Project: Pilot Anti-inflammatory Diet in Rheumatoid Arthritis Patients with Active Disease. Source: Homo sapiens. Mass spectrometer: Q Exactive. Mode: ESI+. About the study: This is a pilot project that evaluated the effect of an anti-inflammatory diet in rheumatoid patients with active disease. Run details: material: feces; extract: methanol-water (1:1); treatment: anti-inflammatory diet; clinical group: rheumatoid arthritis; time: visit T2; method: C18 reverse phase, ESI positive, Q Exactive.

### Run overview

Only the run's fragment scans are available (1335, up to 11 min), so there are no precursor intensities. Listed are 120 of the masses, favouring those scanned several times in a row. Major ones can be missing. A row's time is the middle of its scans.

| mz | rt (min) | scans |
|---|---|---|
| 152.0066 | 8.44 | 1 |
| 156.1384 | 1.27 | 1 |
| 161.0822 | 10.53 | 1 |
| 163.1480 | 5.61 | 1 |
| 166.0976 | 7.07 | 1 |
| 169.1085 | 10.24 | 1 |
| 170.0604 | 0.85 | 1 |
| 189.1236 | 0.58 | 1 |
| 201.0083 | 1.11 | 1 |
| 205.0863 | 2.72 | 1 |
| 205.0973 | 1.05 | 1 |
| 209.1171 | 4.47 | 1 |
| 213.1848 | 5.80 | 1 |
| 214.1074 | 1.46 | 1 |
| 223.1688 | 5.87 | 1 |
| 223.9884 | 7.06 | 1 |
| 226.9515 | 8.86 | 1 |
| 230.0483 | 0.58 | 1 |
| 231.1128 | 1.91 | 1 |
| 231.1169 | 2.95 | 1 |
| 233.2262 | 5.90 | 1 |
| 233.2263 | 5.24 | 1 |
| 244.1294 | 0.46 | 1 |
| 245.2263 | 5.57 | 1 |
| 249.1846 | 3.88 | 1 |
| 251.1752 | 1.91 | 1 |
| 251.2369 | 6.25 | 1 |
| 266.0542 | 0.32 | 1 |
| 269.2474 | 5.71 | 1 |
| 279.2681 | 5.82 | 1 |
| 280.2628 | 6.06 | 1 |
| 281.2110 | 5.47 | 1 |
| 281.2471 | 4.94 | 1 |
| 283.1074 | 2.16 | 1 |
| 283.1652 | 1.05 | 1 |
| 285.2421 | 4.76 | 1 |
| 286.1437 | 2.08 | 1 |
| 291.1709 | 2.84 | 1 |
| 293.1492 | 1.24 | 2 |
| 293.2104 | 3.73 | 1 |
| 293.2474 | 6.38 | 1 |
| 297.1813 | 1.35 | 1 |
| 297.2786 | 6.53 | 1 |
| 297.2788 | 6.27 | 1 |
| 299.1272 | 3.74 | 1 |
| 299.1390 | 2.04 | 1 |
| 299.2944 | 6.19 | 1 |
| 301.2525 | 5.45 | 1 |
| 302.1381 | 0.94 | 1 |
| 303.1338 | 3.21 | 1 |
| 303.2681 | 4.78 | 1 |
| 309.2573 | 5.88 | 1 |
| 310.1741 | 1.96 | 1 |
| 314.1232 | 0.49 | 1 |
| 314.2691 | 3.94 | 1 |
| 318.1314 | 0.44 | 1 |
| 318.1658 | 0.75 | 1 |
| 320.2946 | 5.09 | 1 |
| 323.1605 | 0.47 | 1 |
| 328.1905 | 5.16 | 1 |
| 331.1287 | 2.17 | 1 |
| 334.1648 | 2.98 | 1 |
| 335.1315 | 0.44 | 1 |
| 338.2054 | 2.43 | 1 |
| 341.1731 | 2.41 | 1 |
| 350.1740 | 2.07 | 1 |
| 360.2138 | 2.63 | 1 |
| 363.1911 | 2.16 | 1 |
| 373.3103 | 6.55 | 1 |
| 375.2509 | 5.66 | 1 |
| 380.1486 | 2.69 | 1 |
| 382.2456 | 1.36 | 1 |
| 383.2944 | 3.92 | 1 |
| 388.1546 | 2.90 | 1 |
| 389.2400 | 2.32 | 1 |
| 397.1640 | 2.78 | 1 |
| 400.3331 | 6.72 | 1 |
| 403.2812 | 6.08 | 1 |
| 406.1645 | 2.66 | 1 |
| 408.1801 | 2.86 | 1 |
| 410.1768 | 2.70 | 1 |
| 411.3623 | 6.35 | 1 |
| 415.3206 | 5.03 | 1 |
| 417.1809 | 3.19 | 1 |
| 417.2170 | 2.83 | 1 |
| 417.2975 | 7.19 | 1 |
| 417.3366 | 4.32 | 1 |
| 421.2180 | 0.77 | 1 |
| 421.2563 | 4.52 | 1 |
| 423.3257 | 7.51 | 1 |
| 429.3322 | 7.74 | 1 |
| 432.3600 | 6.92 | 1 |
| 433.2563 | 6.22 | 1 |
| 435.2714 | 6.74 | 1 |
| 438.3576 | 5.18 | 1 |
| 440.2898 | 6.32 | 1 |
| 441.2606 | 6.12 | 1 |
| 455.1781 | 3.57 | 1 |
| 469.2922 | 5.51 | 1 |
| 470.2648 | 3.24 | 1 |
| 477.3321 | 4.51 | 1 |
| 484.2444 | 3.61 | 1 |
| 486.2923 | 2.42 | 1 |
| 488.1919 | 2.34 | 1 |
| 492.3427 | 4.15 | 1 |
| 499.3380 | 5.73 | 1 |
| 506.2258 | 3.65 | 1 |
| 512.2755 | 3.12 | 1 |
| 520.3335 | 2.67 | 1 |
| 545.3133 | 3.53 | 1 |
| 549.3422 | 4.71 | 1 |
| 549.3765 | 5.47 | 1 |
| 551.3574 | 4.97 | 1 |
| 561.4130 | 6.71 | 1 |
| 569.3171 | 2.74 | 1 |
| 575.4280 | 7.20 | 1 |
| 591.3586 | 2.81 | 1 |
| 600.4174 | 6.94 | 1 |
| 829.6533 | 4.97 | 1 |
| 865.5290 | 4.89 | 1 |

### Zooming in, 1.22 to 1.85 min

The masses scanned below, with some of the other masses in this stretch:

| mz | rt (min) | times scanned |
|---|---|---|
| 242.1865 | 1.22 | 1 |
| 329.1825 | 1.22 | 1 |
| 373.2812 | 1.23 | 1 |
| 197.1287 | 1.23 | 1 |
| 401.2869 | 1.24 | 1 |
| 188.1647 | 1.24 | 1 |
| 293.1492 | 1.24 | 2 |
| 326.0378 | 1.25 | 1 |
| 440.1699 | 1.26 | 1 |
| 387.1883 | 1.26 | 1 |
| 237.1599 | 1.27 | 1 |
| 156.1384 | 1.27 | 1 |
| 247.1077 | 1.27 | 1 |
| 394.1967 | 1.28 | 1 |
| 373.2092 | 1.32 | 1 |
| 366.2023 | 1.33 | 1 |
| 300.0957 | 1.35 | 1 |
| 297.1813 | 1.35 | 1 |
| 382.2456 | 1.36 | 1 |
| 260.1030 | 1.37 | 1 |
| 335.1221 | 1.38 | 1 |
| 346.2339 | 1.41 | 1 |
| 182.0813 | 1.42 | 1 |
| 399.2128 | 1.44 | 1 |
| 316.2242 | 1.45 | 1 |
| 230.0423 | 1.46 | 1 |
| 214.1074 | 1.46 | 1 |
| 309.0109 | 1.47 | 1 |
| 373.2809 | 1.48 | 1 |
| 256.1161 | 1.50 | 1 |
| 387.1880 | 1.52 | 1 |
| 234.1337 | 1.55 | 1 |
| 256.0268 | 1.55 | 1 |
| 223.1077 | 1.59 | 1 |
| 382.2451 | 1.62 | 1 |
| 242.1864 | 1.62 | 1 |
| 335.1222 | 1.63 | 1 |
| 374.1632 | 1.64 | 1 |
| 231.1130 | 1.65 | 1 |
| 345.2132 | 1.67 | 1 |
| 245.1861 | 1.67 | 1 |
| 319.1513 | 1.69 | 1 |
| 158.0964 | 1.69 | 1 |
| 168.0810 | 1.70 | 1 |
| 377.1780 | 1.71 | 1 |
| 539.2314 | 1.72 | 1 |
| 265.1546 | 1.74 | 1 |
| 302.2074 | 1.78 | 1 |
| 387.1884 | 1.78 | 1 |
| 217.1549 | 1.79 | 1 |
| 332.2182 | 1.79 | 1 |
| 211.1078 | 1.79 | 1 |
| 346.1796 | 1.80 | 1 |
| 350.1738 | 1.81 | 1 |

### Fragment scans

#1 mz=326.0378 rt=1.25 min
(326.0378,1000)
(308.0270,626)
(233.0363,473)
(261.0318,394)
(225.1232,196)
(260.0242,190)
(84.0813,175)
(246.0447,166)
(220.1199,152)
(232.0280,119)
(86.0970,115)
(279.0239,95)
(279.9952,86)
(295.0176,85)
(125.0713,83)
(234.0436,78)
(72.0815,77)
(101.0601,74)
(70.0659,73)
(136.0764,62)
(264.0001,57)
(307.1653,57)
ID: [M+H]+ of C11H11N5O3S2, probably Urothion, CSc1c(C(O)CO)sc2nc3nc(N)[nH]c(=O)c3nc12.
Peaks:
- 326.0378 C11H12N5O3S2+ precursor
- 308.0270 C11H10N5O2S2+ (loss of H2O)
- 279.9952 C9H6N5O2S2+ (loss of C2H6O)
- 279.0239 C10H9N5OS2+•
- 261.0318 C10H7N5O2S+•
- 260.0242 C10H6N5O2S+
- 246.0447 C10H8N5OS+ (loss of CH4O2S)
- 233.0363 C9H7N5OS+•
- 136.0764 C8H10NO+ (loss of C3H2N4O2S2)
- 125.0713 C6H9N2O+
- 101.0601 C5H9O2+
- 70.0659 C4H8N+
Ranked candidates for C11H11N5O3S2 [M+H]+:
- Urothion, CSc1c(C(O)CO)sc2nc3nc(N)[nH]c(=O)c3nc12 0.71
- none of these 0.29

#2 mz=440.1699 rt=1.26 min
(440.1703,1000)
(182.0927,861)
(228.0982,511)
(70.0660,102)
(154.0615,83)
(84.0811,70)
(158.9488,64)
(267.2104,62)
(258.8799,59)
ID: Tentative composition C19H27ClN5O5+. This ion alone may not settle the call.
Peaks:
- 440.1703 C19H27ClN5O5+ precursor
- 228.0982 C9H14N3O4+
- 182.0927 C8H12N3O2+
- 154.0615 C6H8N3O2+
- 84.0811 C5H10N+
- 70.0660 C4H8N+

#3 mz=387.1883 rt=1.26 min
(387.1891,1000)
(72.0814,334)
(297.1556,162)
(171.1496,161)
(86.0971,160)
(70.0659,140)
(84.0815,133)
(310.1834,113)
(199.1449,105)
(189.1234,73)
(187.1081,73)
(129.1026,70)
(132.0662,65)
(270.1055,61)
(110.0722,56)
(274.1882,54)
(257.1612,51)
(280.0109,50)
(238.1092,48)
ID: By mass alone: 171.1496 C9H19N2O+, 132.0662 C5H10NO3+, 129.1026 C6H13N2O+, 86.0971 C5H12N+, 84.0815 C5H10N+, 72.0814 C4H10N+, 70.0659 C4H8N+. Possible markers: 86.0971 (leucine or isoleucine immonium), 84.0815 (lysine or pipecolate immonium), 70.0659 (proline immonium). Formula: undetermined. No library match.

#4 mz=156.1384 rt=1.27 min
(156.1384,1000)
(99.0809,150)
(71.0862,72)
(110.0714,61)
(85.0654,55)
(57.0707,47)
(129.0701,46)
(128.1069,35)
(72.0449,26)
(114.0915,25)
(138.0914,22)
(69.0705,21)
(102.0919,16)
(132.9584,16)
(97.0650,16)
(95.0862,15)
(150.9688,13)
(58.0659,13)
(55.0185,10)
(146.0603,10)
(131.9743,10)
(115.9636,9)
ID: C9H18NO+; most likely C9H17NO as [M+H]+. No structure assigned.
Peaks:
- 156.1384 C9H18NO+ precursor
- 128.1069 C7H14NO+ (loss of C2H4)
- 114.0915 C6H12NO+ (loss of C3H6)
- 102.0919 C5H12NO+ (loss of C4H6)
- 99.0809 C6H11O+ (loss of C3H7N)
- 97.0650 C6H9O+ (loss of C3H9N)
- 95.0862 C7H11+ (loss of C2H7NO)
- 85.0654 C5H9O+ (loss of C4H9N)
- 72.0449 C3H6NO+ (loss of C6H12)
- 71.0862 C5H11+ (loss of C4H7NO)
- 69.0705 C5H9+ (loss of C4H9NO)
- 58.0659 C3H8N+ (loss of C6H10O)
- 57.0707 C4H9+ (loss of C5H9NO)
- 55.0185 C3H3O+ (loss of C6H15N)
Ranked candidates for C9H17NO [M+H]+:
- N-cyclopropylhexanamide, CCCCCC(=O)NC1CC1 0.22
- N-cyclopropyl-3-methylpentanamide, CCC(C)CC(=O)NC1CC1 0.05
- 3,3-dimethyl-N-prop-2-enylbutanamide, C=CCNC(=O)CC(C)(C)C 0.03
- none of these 0.70

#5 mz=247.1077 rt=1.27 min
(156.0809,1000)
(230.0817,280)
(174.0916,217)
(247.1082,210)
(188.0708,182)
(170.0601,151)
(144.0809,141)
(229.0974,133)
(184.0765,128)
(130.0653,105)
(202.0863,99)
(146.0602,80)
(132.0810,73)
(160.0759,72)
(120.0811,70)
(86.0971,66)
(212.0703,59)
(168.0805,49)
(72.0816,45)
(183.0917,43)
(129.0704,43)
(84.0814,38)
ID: C13H15N2O3+; most likely C13H14N2O3 as [M+H]+. No structure assigned.
Peaks:
- 247.1082 C13H15N2O3+ precursor
- 230.0817 C13H12NO3+ (loss of NH3)
- 229.0974 C13H13N2O2+ (loss of H2O)
- 212.0703 C13H10NO2+ (loss of H2O + NH3)
- 202.0863 C12H12NO2+ (loss of CH3NO)
- 188.0708 C11H10NO2+ (loss of C2H5NO)
- 184.0765 C12H10NO+ (loss of CH5NO2)
- 183.0917 C12H11N2+ (loss of CH2O2 + H2O)
- 174.0916 C11H12NO+ (loss of C2H3NO2)
- 170.0601 C11H8NO+ (loss of C2H7NO2)
- 168.0805 C12H10N+ (loss of CH5NO3)
- 160.0759 C10H10NO+ (loss of C3H5NO2)
- 156.0809 C11H10N+ (loss of C2H5NO3)
- 146.0602 C9H8NO+ (loss of C4H7NO2)
- 144.0809 C10H10N+ (loss of C3H5NO3)
- 132.0810 C9H10N+ (loss of C4H5NO3)
- 130.0653 C9H8N+ (loss of C4H7NO3)
- 129.0704 C10H9+ (loss of C3H6N2O3)
- 120.0811 C8H10N+ (loss of C5H5NO3)
- 72.0816 C4H10N+ (loss of C9H5NO3)
Ranked candidates for C13H14N2O3 [M+H]+:
- O=C(O)C1Cc2c([nH]c3ccccc23)C(CO)N1 0.43
- 2-amino-5-(1H-indol-3-yl)-4-oxopentanoic acid, NC(CC(=O)Cc1c[nH]c2ccccc12)C(=O)O 0.04
- none of these 0.53

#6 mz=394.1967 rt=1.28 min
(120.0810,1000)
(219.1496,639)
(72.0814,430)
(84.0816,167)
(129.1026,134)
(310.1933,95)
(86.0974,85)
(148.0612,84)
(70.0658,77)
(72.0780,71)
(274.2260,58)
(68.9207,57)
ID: Tentatively Val-Phe-Glu, CC(C)C(N)C(=O)NC(Cc1ccccc1)C(=O)NC(CCC(=O)O)C(=O)O or a related isomer (C19H27N3O6, [M+H]+).
Peaks:
- 219.1496 C13H19N2O+ (loss of C6H9NO5)
- 148.0612 C5H10NO4+
- 129.1026 C6H13N2O+
- 120.0810 C8H10N+
- 86.0974 C5H12N+
- 84.0816 C5H10N+
- 72.0814 C4H10N+
- 70.0658 C4H8N+

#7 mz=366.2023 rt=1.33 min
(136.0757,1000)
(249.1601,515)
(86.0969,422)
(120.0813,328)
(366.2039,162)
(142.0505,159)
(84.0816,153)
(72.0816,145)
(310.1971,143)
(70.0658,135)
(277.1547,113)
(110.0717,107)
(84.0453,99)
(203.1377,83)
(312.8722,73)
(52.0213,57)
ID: Tentatively Tyr-Leu-Ala, CC(C)CC(NC(=O)C(N)Cc1ccc(O)cc1)C(=O)NC(C)C(=O)O or a related isomer (C18H27N3O5, [M+H]+).
Peaks:
- 366.2039 C18H28N3O5+ precursor
- 277.1547 C15H21N2O3+ (loss of C3H7NO2)
- 249.1601 C14H21N2O2+ (loss of C4H7NO3)
- 142.0505 C6H8NO3+
- 136.0757 C8H10NO+
- 120.0813 C8H10N+
- 110.0717 C5H8N3+
- 86.0969 C5H12N+
- 84.0816 C5H10N+
- 84.0453 C4H6NO+
- 72.0816 C4H10N+
- 70.0658 C4H8N+
Ranked candidates for C18H27N3O5 [M+H]+:
- Tyr-Leu-Ala, CC(C)CC(NC(=O)C(N)Cc1ccc(O)cc1)C(=O)NC(C)C(=O)O 0.08
- Tyr-Ile-Ala, CCC(C)C(NC(=O)C(N)Cc1ccc(O)cc1)C(=O)NC(C)C(=O)O 0.03
- none of these 0.89

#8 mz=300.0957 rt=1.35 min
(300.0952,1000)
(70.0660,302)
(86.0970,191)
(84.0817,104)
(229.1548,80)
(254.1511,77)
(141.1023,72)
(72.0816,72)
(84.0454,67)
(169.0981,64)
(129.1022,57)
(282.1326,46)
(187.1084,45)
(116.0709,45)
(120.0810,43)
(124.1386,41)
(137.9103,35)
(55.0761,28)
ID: By mass alone: 169.0981 C8H13N2O2+, 141.1023 C7H13N2O+, 120.0810 C8H10N+, 116.0709 C5H10NO2+, 86.0970 C5H12N+. Possible markers: 86.0970 (leucine or isoleucine immonium). Formula: undetermined. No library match.

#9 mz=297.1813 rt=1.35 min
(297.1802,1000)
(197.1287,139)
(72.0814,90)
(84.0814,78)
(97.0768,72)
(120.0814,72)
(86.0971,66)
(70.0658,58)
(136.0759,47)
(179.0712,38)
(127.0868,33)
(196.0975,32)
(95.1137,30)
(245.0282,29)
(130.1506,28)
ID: Tentative composition C15H25N2O4+. A better scan would help confirm this.
Peaks:
- 297.1802 C15H25N2O4+ precursor
- 197.1287 C10H17N2O2+ (loss of C5H8O2)
- 196.0975 C10H14NO3+ (loss of C5H11NO)
- 179.0712 C10H11O3+ (loss of C5H14N2O)
- 136.0759 C8H10NO+ (loss of C7H15NO3)
- 127.0868 C6H11N2O+ (loss of C9H14O3)
- 120.0814 C8H10N+ (loss of C7H15NO4)
- 97.0768 C5H9N2+
- 86.0971 C5H12N+
- 84.0814 C5H10N+
- 72.0814 C4H10N+
- 70.0658 C4H8N+

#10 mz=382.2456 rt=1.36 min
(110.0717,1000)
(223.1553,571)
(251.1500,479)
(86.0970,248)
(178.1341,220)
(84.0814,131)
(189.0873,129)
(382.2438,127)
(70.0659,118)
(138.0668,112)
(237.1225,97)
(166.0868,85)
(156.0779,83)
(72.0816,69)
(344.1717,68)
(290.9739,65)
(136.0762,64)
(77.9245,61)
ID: Tentatively CCC(C)C(NC(=O)C(Cc1cnc[nH]1)NC(=O)C(N)CC(C)C)C(=O)O or a related isomer (C18H31N5O4, [M+H]+). Likely class: Polypeptides.
Peaks:
- 382.2438 C18H32N5O4+ precursor
- 251.1500 C12H19N4O2+ (loss of C6H13NO2)
- 223.1553 C11H19N4O+ (loss of C7H13NO3)
- 189.0873 C7H13N2O4+ (loss of C11H19N3)
- 178.1341 C10H16N3+
- 166.0868 C9H12NO2+
- 156.0779 C6H10N3O2+
- 138.0668 C6H8N3O+
- 136.0762 C8H10NO+
- 110.0717 C5H8N3+
- 86.0970 C5H12N+
- 84.0814 C5H10N+
- 72.0816 C4H10N+
- 70.0659 C4H8N+

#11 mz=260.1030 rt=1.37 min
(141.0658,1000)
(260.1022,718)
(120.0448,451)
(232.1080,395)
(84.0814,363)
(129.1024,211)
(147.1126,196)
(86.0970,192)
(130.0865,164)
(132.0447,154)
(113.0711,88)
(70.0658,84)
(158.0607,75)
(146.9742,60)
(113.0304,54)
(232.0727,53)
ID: C13H14N3O3+ fits the precursor's mass; [M+H]+ of C13H13N3O3. Structure not assigned.
Peaks:
- 260.1022 C13H14N3O3+ precursor
- 232.1080 C12H14N3O2+ (loss of CO)
- 232.0727 C11H10N3O3+ (loss of C2H4)
- 158.0607 C10H8NO+ (loss of C3H6N2O2)
- 141.0658 C6H9N2O2+ (loss of C7H5NO)
- 132.0447 C8H6NO+ (loss of C5H8N2O2)
- 120.0448 C7H6NO+ (loss of C6H8N2O2)
- 113.0711 C5H9N2O+ (loss of C8H5NO2)
- 84.0814 C5H10N+ (loss of C8H4N2O3)
- 70.0658 C4H8N+ (loss of C9H6N2O3)

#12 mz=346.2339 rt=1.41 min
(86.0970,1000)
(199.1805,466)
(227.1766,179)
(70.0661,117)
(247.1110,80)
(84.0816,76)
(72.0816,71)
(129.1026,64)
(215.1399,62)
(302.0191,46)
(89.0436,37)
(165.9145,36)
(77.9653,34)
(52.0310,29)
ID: Tentatively Leu-Leu-Thr, CC(C)CC(N)C(=O)NC(CC(C)C)C(=O)NC(C(=O)O)C(C)O or a related isomer (C16H31N3O5, [M+H]+). Likely class: Polypeptides.
Peaks:
- 227.1766 C12H23N2O2+ (loss of C4H9NO3)
- 215.1399 C10H19N2O3+ (loss of C6H13NO2)
- 199.1805 C11H23N2O+ (loss of C5H9NO4)
- 129.1026 C6H13N2O+
- 86.0970 C5H12N+
- 84.0816 C5H10N+
- 72.0816 C4H10N+
- 70.0661 C4H8N+

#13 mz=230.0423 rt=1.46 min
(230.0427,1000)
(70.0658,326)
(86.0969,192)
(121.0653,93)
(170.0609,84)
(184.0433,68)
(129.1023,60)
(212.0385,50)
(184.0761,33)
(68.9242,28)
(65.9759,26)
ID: Composition C10H9NNaO4+; not identified further. This ion alone may not settle the call.

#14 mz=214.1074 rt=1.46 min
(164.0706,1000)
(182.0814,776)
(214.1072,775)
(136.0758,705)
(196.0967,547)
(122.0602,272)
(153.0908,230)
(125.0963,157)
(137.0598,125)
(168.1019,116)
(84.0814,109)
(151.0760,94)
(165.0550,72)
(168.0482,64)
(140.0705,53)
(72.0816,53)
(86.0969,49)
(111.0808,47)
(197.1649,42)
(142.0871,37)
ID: C10H16NO4+; most likely C10H15NO4 as [M+H]+. No structure assigned.
Peaks:
- 214.1072 C10H16NO4+ precursor
- 196.0967 C10H14NO3+ (loss of H2O)
- 182.0814 C9H12NO3+ (loss of CH4O)
- 168.1019 C9H14NO2+ (loss of CH2O2)
- 165.0550 C9H9O3+
- 164.0706 C9H10NO2+
- 153.0908 C9H13O2+ (loss of CH3NO2)
- 151.0760 C9H11O2+ (loss of CH5NO2)
- 140.0705 C7H10NO2+ (loss of C3H6O2)
- 137.0598 C8H9O2+ (loss of C2H7NO2)
- 136.0758 C8H10NO+ (loss of C2H6O3)
- 125.0963 C8H13O+ (loss of C2H3NO3)
- 122.0602 C7H8NO+ (loss of C3H8O3)
- 111.0808 C7H11O+ (loss of C3H5NO3)
- 86.0969 C5H12N+ (loss of C5H4O4)
- 84.0814 C5H10N+ (loss of C5H6O4)
- 72.0816 C4H10N+ (loss of C6H6O4)

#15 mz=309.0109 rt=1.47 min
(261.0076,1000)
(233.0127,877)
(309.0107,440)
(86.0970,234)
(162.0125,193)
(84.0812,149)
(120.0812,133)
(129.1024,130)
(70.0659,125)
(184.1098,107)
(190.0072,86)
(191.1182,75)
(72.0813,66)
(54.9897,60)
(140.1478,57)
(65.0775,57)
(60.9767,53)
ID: Tentative composition C11H9N4O3S2+. This ion alone may not settle the call.
Peaks:
- 309.0107 C11H9N4O3S2+ precursor
- 233.0127 C9H5N4O2S+ (loss of C2H4OS)
- 162.0125 C7H4N3S+ (loss of C4H5NO3S)

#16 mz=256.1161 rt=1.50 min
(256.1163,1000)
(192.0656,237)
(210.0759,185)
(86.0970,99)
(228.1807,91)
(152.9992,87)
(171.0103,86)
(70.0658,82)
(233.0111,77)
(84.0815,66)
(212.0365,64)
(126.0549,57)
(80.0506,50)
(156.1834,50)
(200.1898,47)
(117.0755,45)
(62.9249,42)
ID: Composition C10H19NNaO5+; not identified further. This ion alone may not settle the call.

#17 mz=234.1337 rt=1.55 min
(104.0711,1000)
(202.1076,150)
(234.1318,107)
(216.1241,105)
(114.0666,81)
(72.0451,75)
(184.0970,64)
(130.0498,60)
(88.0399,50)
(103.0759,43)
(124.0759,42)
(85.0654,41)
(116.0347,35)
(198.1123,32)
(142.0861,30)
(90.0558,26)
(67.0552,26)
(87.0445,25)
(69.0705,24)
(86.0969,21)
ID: [M+H]+ of C10H19NO5; best candidate, uncertain: Methyl pantothenate, COC(=O)CCNC(=O)C(O)C(C)(C)CO. Likely class: Carboxylic acids and derivatives.
Peaks:
- 234.1318 C10H20NO5+ precursor
- 216.1241 C10H18NO4+ (loss of H2O)
- 202.1076 C9H16NO4+ (loss of CH4O)
- 184.0970 C9H14NO3+
- 130.0498 C5H8NO3+ (loss of C5H12O2)
- 124.0759 C7H10NO+
- 104.0711 C4H10NO2+ (loss of C6H10O3)
- 103.0759 C5H11O2+ (loss of C5H9NO3)
- 88.0399 C3H6NO2+ (loss of C7H14O3)
- 85.0654 C5H9O+ (loss of C5H11NO4)
- 72.0451 C3H6NO+ (loss of C7H14O4)
Ranked candidates for C10H19NO5 [M+H]+:
- Methyl pantothenate, COC(=O)CCNC(=O)C(O)C(C)(C)CO 0.64
- none of these 0.36

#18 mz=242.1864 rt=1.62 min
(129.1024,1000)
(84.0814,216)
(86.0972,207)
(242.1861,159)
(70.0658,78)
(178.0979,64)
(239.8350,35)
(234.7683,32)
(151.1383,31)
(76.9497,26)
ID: Composition C12H24N3O2+; not identified further. Likely class: Carboxylic acids and derivatives.
Peaks:
- 242.1861 C12H24N3O2+ precursor
- 129.1024 C6H13N2O+ (loss of C6H11NO)
- 86.0972 C5H12N+ (loss of C7H12N2O2)
- 84.0814 C5H10N+ (loss of C7H14N2O2)
- 70.0658 C4H8N+ (loss of C8H16N2O2)
Ranked candidates:
- isoleucyl-lysine, CCC(C)C(N)C(=O)NC(CCCCN)C(=O)O as [M+H-H2O]+ 0.09
- 3-(4-aminobutyl)-6-(2-methylpropyl)piperazine-2,5-dione, CC(C)CC1NC(=O)C(CCCCN)NC1=O as [M+H]+ 0.08
- none of these 0.83

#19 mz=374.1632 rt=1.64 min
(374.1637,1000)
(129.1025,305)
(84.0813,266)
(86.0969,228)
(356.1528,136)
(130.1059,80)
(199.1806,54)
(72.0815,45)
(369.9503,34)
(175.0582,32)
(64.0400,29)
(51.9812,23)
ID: Losses from the precursor: H2O to 356.1528. Candidate ion formulas, none certain: C20H25ClN3O2+ 0.89. Top candidate: [M+H]+ of C20H24ClN3O2. Under C20H25ClN3O2+: assigned product ions: 356.1528 C20H23ClN3O+, 129.1025 C6H13N2O+, 86.0969 C5H12N+, 84.0813 C5H10N+, 72.0815 C4H10N+, 64.0400 CH6NO2+. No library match.

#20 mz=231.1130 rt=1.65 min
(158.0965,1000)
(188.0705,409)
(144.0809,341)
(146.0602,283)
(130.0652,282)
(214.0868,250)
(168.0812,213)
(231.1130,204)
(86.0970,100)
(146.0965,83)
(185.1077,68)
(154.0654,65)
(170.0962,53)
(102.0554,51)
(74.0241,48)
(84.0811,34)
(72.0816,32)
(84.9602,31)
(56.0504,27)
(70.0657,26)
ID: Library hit: Tetrahydroharman-3-carboxylic acid; C13H14N2O2; [M+H]+; CC1NC(C(=O)O)Cc2c1[nH]c1ccccc21. (Harmala alkaloids).
Peaks:
- 231.1130 C13H15N2O2+ precursor
- 214.0868 C13H12NO2+ (loss of NH3)
- 188.0705 C11H10NO2+ (loss of C2H5N)
- 185.1077 C12H13N2+ (loss of CH2O2)
- 170.0962 C12H12N+ (loss of CH3NO2)
- 168.0812 C12H10N+ (loss of CH5NO2)
- 158.0965 C11H12N+ (loss of C2H3NO2)
- 154.0654 C11H8N+ (loss of C2H7NO2)
- 146.0602 C9H8NO+ (loss of C4H7NO)
- 144.0809 C10H10N+ (loss of C3H5NO2)
- 130.0652 C9H8N+ indolylmethyl (quinolinium)
- 102.0554 C4H8NO2+ (loss of C9H7N)
- 74.0241 C2H4NO2+ (loss of C11H11N)
- 56.0504 C3H6N+ (loss of C10H9NO2)

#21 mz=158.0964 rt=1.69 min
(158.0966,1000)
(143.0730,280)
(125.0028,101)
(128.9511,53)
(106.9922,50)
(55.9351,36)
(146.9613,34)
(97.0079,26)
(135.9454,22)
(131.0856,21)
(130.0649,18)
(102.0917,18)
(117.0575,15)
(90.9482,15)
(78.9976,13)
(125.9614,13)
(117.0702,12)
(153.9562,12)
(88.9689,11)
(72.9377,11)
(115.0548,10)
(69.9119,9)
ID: Composition C11H12N+; not identified further. May be an in-source fragment.
Peaks:
- 158.0966 C11H12N+ precursor
- 143.0730 C10H9N+•
- 131.0856 C10H11+ (loss of HCN)
- 130.0649 C9H8N+ (loss of C2H4)
- 117.0702 C9H9+ (loss of C2H3N)

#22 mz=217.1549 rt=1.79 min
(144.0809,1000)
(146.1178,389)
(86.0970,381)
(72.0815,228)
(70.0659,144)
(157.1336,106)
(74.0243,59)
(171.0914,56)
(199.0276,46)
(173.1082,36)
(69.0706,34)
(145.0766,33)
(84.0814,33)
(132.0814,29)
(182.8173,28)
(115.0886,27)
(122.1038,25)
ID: C10H21N2O3+; most likely C10H20N2O3 as [M+H]+. No structure assigned. Likely class: Carboxylic acids and derivatives.
Peaks:
- 157.1336 C8H17N2O+ (loss of C2H4O2)
- 146.1178 C7H16NO2+ (loss of C3H5NO)
- 86.0970 C5H12N+ (loss of C5H9NO3)
- 74.0243 C2H4NO2+ (loss of C8H17NO)
- 72.0815 C4H10N+ (loss of C6H11NO3)
- 70.0659 C4H8N+ (loss of C6H13NO3)

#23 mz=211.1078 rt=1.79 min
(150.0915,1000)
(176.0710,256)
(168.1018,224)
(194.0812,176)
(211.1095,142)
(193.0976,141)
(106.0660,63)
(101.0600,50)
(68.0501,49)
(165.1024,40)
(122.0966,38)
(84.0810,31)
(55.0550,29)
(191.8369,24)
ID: C10H15N2O3+; most likely C10H14N2O3 as [M+H]+. No structure assigned.
Peaks:
- 211.1095 C10H15N2O3+ precursor
- 194.0812 C10H12NO3+ (loss of NH3)
- 193.0976 C10H13N2O2+ (loss of H2O)
- 176.0710 C10H10NO2+ (loss of H2O + NH3)
- 168.1018 C9H14NO2+ (loss of HNCO)
- 165.1024 C9H13N2O+ (loss of CH2O2)
- 150.0915 C9H12NO+ (loss of CH3NO2)
- 106.0660 C7H8N+ (loss of C3H7NO3)
- 101.0600 C5H9O2+ (loss of C5H6N2O)
- 68.0501 C4H6N+ (loss of C6H9NO3)
Ranked candidates for C10H14N2O3 [M+H]+:
- NC(=O)c1ccn(CCCCC(=O)O)c1 (in silico) 0.10
- none of these 0.90

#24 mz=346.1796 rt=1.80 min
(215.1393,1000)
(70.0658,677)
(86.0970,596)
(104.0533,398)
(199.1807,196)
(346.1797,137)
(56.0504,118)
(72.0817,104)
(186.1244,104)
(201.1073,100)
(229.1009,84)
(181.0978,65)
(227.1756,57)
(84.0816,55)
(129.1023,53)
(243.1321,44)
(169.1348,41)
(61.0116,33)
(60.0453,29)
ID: C15H28N3O4S+; most likely C15H27N3O4S as [M+H]+. No structure assigned.
Peaks:
- 346.1797 C15H28N3O4S+ precursor
- 229.1009 C10H17N2O2S+ (loss of C5H11NO2)
- 227.1756 C12H23N2O2+ (loss of C3H5NO2S)
- 215.1393 C10H19N2O3+ (loss of C5H9NOS)
- 199.1807 C11H23N2O+ (loss of C4H5NO3S)
- 186.1244 C8H16N3O2+ (loss of C7H12O2S)
- 181.0978 C9H13N2O2+ (loss of C6H15NO2S)
- 169.1348 C9H17N2O+ (loss of C6H11NO3S)
- 129.1023 C6H13N2O+
- 104.0533 C4H10NS+
- 86.0970 C5H12N+
- 84.0816 C5H10N+
- 72.0817 C4H10N+
- 70.0658 C4H8N+
- 56.0504 C3H6N+
Ranked candidates for C15H27N3O4S [M+H]+:
- Met-Pro-Val, CSCCC(N)C(=O)N1CCCC1C(=O)NC(C(=O)O)C(C)C 0.32
- none of these 0.68

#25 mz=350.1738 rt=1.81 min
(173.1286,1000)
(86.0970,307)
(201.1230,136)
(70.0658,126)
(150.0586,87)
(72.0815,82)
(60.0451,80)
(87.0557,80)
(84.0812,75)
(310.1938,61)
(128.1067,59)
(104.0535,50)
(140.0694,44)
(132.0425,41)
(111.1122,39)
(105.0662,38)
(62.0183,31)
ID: C14H28N3O5S+; most likely C14H27N3O5S as [M+H]+. No structure assigned. Likely class: Carboxylic acids and derivatives.
Peaks:
- 201.1230 C9H17N2O3+ (loss of C5H11NO2S)
- 173.1286 C8H17N2O2+ (loss of C6H11NO3S)
- 150.0586 C5H12NO2S+
- 128.1067 C7H14NO+
- 104.0535 C4H10NS+
- 87.0557 C3H7N2O+
- 86.0970 C5H12N+
- 84.0812 C5H10N+
- 72.0815 C4H10N+
- 70.0658 C4H8N+
- 60.0451 C2H6NO+
Ranked candidates for C14H27N3O5S [M+H]+:
- Ser-Ile-Met, CCC(C)C(NC(=O)C(N)CO)C(=O)NC(CCSC)C(=O)O 0.11
- Ser-Leu-Met, CSCCC(NC(=O)C(CC(C)C)NC(=O)C(N)CO)C(=O)O 0.06
- none of these 0.83

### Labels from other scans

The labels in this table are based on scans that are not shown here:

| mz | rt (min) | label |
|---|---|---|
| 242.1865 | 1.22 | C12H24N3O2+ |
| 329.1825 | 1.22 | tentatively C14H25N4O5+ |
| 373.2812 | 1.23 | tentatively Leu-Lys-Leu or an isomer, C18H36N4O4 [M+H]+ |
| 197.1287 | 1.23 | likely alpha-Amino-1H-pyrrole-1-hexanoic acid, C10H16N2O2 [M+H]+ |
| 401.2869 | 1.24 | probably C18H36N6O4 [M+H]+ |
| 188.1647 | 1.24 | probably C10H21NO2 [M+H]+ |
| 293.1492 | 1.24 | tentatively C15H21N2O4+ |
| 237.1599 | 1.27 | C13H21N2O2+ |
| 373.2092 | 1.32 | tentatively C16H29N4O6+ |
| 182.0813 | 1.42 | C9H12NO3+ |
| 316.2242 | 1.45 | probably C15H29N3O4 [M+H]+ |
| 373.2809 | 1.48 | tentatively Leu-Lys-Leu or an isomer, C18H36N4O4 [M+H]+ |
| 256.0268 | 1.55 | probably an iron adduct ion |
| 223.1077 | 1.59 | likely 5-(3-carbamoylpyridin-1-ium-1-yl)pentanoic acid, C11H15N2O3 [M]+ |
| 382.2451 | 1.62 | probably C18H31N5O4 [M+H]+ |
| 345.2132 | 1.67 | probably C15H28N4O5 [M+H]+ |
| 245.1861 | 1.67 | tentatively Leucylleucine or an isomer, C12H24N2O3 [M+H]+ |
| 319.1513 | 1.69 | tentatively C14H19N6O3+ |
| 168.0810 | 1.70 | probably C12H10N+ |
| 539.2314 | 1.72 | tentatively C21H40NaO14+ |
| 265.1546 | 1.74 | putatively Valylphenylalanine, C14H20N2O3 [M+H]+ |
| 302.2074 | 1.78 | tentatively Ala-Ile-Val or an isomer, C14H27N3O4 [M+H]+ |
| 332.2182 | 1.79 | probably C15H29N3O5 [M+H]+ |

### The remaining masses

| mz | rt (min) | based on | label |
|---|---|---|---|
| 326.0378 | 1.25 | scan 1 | likely Urothion, C11H11N5O3S2 [M+H]+ |
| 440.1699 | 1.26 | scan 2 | tentatively C19H27ClN5O5+ |
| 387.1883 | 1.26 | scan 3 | unknown |
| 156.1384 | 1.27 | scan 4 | probably C9H17NO [M+H]+ |
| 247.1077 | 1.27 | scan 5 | probably C13H14N2O3 [M+H]+ |
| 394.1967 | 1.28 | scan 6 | tentatively Val-Phe-Glu or an isomer, C19H27N3O6 [M+H]+ |
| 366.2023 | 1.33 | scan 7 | tentatively Tyr-Leu-Ala or an isomer, C18H27N3O5 [M+H]+ |
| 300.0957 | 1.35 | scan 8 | unknown |
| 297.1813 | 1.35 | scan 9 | tentatively C15H25N2O4+ |
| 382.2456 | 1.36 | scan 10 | tentatively CCC(C)C(NC(=O)C(Cc1cnc[nH]1)NC(=O)C(N)CC(C)C)C(=O)O or an isomer, C18H31N5O4 [M+H]+ |
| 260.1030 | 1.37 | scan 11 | probably C13H13N3O3 [M+H]+ |
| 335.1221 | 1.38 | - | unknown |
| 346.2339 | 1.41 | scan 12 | tentatively Leu-Leu-Thr or an isomer, C16H31N3O5 [M+H]+ |
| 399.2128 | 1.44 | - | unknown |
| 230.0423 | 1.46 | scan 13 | probably C10H9NNaO4+ |
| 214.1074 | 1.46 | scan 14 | probably C10H15NO4 [M+H]+ |
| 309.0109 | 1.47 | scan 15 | tentatively C11H9N4O3S2+ |
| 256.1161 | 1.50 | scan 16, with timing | probably [M+Na]+ of the molecule that gives 234.1337 (tentatively Methyl pantothenate) |
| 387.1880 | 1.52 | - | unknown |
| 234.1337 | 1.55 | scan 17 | tentatively Methyl pantothenate, C10H19NO5 [M+H]+ |
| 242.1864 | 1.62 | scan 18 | C12H24N3O2+ |
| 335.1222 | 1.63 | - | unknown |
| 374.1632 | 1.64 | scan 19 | unknown |
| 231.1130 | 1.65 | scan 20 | putatively Tetrahydroharman-3-carboxylic acid, C13H14N2O2 [M+H]+ |
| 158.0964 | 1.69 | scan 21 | probably C11H12N+ |
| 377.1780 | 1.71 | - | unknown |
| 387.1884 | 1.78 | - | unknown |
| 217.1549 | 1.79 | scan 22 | probably C10H20N2O3 [M+H]+ |
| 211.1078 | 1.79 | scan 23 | probably C10H14N2O3 [M+H]+ |
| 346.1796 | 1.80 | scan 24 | probably C15H27N3O4S [M+H]+ |
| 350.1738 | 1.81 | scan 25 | probably C14H27N3O5S [M+H]+ |

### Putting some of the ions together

- At 1.55 min, 2 masses probably come from one molecule, tentatively Methyl pantothenate (C10H19NO5): 234.1337 [M+H]+ and 256.1161 [M+Na]+.